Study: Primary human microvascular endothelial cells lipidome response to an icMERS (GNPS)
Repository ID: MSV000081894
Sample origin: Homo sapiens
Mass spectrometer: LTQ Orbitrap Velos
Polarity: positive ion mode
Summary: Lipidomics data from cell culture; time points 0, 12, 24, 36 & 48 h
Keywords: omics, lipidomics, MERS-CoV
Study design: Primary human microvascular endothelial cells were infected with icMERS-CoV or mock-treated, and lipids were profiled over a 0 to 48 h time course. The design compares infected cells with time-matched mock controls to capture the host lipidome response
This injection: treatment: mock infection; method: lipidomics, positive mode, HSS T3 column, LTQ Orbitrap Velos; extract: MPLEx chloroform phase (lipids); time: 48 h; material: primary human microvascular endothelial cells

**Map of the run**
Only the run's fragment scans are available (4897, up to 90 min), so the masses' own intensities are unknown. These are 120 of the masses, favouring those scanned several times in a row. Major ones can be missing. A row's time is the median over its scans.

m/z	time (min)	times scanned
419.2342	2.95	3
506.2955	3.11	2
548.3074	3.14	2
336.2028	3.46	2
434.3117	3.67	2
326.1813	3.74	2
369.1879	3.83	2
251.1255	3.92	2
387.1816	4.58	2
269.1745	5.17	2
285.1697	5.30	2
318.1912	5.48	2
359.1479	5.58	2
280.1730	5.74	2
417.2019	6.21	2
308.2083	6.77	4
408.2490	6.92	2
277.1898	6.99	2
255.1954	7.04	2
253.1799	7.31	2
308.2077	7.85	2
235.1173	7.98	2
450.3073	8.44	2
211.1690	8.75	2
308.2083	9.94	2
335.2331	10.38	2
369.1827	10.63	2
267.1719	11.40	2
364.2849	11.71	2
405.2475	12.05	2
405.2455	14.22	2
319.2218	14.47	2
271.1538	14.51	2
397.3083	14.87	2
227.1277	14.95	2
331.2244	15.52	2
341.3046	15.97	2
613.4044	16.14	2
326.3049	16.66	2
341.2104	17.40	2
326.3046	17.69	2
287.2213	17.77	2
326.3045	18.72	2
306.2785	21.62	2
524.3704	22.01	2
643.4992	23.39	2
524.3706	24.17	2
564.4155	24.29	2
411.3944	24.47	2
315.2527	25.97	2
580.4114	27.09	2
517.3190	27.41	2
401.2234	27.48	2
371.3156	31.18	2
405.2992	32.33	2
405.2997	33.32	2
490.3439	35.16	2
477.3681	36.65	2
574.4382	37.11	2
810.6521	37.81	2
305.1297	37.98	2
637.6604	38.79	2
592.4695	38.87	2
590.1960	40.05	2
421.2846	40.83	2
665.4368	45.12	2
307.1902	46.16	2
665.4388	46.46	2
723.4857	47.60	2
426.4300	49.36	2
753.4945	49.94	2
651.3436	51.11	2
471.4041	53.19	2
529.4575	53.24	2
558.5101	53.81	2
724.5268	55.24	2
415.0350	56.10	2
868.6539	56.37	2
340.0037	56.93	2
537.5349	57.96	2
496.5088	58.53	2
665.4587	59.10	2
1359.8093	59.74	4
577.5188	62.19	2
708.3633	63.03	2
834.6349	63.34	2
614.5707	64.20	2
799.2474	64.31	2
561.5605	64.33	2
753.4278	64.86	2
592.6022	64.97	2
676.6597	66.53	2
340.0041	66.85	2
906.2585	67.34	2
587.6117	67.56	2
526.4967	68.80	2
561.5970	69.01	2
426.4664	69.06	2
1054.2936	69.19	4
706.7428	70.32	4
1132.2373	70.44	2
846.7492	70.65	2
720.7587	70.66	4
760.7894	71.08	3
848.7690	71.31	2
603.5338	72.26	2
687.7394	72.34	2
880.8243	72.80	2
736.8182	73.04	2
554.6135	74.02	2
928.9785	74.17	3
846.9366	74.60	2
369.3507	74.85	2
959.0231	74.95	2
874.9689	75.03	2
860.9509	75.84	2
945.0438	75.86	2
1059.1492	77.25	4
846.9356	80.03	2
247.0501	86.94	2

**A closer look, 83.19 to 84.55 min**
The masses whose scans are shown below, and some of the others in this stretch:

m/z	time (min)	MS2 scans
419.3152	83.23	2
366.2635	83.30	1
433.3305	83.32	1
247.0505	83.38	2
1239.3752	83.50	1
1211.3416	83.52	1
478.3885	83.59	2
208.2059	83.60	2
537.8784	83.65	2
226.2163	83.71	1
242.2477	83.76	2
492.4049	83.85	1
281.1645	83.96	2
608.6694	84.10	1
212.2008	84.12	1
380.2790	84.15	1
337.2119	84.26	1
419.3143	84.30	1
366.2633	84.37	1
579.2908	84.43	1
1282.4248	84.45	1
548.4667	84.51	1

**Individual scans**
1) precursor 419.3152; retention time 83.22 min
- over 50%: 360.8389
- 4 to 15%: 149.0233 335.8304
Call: Ion C26H43O4+, likely [M+H]+ of C26H42O4; structure open. Much of the strong signal is not assigned to this ion.

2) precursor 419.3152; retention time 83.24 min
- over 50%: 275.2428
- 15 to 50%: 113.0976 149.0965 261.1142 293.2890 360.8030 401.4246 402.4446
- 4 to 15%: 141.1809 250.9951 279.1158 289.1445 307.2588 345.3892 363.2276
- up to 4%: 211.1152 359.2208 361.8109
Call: Tentative composition C26H43O4+. Much of the strong signal is not assigned to this ion.

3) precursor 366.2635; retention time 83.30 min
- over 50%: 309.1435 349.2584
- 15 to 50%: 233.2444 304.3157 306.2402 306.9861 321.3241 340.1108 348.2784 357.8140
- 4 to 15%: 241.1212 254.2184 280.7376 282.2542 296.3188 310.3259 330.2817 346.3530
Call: Tentative composition C21H36NO4+. Much of the strong signal is not assigned to this ion.

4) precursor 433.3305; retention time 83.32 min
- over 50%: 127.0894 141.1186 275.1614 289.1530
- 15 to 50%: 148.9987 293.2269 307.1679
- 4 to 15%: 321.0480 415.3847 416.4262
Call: Tentative composition C27H45O4+. A better scan would help confirm this. Much of the strong signal is not assigned to this ion.

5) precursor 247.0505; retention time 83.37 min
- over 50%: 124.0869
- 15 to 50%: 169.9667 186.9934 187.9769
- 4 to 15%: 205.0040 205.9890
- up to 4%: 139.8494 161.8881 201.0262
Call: Losses from the precursor: C3H6 to 205.0040, C3H9N to 187.9769. No confident formula. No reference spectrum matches.

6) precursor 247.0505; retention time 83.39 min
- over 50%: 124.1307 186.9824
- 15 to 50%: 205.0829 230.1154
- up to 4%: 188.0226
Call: Tentative composition C9H13Cl2N4+.
Possible structures for C9H12Cl2N4 [M+H]+ (probability):
2-(2-aminoethyl)-1-(2,6-dichlorophenyl)guanidine, NCCN=C(N)Nc1c(Cl)cccc1Cl (12%)
none of these (88%)

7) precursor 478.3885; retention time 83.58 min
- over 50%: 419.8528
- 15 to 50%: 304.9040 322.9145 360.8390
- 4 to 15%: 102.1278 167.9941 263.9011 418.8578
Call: Tentative composition C29H52NO4+. A better scan would help confirm this. Much of the strong signal is not assigned to this ion.

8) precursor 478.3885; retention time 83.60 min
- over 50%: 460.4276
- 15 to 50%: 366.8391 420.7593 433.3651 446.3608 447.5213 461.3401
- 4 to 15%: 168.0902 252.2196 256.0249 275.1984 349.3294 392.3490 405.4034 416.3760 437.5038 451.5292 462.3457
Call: Tentative composition C29H52NO4+. A better scan would help confirm this. Much of the strong signal is not assigned to this ion.

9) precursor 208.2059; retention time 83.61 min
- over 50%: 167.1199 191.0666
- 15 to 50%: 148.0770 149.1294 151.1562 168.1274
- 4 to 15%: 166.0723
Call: Tentative composition C14H26N+. Much of the strong signal is not assigned to this ion.

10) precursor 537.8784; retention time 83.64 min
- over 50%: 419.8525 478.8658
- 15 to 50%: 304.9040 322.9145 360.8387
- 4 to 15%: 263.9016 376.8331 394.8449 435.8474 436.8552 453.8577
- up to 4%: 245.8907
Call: Likely inorganic or metal-containing ion.

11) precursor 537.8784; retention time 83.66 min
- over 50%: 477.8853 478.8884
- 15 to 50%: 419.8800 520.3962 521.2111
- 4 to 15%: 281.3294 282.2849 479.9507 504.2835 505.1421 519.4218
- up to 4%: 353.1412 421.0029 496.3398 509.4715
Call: Likely inorganic or metal-containing ion. A better scan would help confirm this.

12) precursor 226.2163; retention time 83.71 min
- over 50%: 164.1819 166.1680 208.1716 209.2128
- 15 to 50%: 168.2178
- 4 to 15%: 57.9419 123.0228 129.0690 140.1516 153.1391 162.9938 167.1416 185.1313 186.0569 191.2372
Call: Tentative composition C14H28NO+. A better scan would help confirm this. Much of the strong signal is not assigned to this ion.

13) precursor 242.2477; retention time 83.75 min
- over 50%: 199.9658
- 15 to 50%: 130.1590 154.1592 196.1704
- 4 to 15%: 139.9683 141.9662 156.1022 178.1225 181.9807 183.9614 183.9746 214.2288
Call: Low-mass fragments fit 154.1592 C10H20N+, 130.1590 C8H20N+. No confident formula. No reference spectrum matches.

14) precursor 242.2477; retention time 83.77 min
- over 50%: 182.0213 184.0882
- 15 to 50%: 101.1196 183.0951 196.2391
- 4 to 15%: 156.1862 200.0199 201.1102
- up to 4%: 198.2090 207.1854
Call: Tentative composition C15H32NO+. A better scan would help confirm this. Much of the strong signal is not assigned to this ion.

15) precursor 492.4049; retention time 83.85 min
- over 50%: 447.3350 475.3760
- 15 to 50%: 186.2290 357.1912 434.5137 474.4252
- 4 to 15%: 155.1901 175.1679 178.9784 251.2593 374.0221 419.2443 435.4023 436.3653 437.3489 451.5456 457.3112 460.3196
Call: Tentative composition C30H54NO4+.

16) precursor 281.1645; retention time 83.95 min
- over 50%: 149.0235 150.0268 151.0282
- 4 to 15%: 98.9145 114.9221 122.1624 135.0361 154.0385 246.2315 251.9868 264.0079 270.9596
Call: Tentative composition C18H21N2O+. A better scan would help confirm this.

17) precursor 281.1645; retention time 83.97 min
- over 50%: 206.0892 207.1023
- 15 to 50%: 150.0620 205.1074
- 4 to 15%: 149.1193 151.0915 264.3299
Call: Tentative composition C18H21N2O+. A better scan would help confirm this. Much of the strong signal is not assigned to this ion.

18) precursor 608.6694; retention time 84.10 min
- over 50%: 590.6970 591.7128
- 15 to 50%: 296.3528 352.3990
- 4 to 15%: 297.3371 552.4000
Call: Tentative composition C41H86NO+.

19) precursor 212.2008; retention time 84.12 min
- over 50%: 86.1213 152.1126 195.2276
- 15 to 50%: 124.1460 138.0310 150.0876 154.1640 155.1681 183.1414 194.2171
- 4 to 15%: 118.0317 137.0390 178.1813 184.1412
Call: Tentative composition C13H26NO+. Much of the strong signal is not assigned to this ion.

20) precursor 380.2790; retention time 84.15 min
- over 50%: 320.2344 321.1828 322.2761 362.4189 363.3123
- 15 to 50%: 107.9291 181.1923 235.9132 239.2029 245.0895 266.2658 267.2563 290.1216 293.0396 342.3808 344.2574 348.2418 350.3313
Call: Losses from the precursor: 2 H2O to 344.2574. Tentative composition C22H38NO4+. Much of the strong signal is not assigned to this ion.

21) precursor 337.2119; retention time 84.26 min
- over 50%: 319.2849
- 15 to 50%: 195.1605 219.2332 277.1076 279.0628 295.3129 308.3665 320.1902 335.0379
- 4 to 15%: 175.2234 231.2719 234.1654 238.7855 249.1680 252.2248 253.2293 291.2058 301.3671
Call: Tentative composition C18H29N2O4+. A better scan would help confirm this. Much of the strong signal is not assigned to this ion.

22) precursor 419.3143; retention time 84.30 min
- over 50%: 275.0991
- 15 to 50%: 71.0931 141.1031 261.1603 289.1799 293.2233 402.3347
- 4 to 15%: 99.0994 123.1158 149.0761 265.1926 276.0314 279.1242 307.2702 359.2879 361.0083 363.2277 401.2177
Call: Tentative composition C26H43O4+. A better scan would help confirm this. Much of the strong signal is not assigned to this ion.

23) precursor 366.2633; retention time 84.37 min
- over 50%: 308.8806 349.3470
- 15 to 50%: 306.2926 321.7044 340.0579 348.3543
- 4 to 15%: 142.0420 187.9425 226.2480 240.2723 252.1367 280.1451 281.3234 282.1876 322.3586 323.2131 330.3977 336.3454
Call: Tentative composition C21H36NO4+. Much of the strong signal is not assigned to this ion.

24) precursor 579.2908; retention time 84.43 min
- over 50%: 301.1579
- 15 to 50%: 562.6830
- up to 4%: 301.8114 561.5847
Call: Tentative composition C32H44NaO8+. A better scan would help confirm this.
Possible structures for C16H22O4 [2M+Na]+ (probability):
Dibutyl phthalate, CCCCOC(=O)c1ccccc1C(=O)OCCCC (21%)
none of these (79%)

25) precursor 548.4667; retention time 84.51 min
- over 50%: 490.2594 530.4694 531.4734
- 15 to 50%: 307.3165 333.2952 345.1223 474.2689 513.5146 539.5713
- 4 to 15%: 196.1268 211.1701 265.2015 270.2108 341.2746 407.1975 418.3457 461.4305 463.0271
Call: Composition C34H62NO4+; not identified further. A better scan would help confirm this. Much of the strong signal is not assigned to this ion.

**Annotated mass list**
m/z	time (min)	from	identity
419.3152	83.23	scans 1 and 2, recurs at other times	probably C26H42O4 [M+H]+ (the spectrum may be mixed) (perhaps background, or a peak's tail)
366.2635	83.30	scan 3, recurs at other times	tentatively C21H36NO4+ (the spectrum may be mixed) (perhaps background, or a peak's tail)
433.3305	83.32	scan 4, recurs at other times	tentatively C27H45O4+ (the spectrum may be mixed) (perhaps background, or a peak's tail)
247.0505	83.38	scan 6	tentatively C9H13Cl2N4+
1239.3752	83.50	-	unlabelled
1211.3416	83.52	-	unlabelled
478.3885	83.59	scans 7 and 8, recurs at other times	tentatively C29H52NO4+ (the spectrum may be mixed) (perhaps background, or a peak's tail)
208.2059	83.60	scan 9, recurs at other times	tentatively C14H26N+ (the spectrum may be mixed) (perhaps background, or a peak's tail)
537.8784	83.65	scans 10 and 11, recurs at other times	probably an inorganic or metal-containing ion (perhaps background, or a peak's tail)
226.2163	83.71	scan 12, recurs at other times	tentatively C14H28NO+ (the spectrum may be mixed) (perhaps background, or a peak's tail)
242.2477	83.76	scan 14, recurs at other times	tentatively C15H32NO+ (the spectrum may be mixed) (perhaps background, or a peak's tail)
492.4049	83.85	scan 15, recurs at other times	tentatively C30H54NO4+ (perhaps background, or a peak's tail)
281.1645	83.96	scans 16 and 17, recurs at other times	tentatively C18H21N2O+ (perhaps background, or a peak's tail)
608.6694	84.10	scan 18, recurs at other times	tentatively C41H86NO+ (perhaps background, or a peak's tail)
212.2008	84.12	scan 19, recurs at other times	tentatively C13H26NO+ (the spectrum may be mixed) (perhaps background, or a peak's tail)
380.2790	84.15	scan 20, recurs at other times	tentatively C22H38NO4+ (the spectrum may be mixed) (perhaps background, or a peak's tail)
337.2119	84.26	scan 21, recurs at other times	tentatively C18H29N2O4+ (the spectrum may be mixed) (perhaps background, or a peak's tail)
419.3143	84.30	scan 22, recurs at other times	tentatively C26H43O4+ (the spectrum may be mixed) (perhaps background, or a peak's tail)
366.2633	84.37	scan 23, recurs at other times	tentatively C21H36NO4+ (the spectrum may be mixed) (perhaps background, or a peak's tail)
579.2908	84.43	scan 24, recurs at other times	tentatively C32H44NaO8+ (perhaps background, or a peak's tail)
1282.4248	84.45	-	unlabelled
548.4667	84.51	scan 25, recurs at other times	probably C34H62NO4+ (the spectrum may be mixed) (perhaps background, or a peak's tail)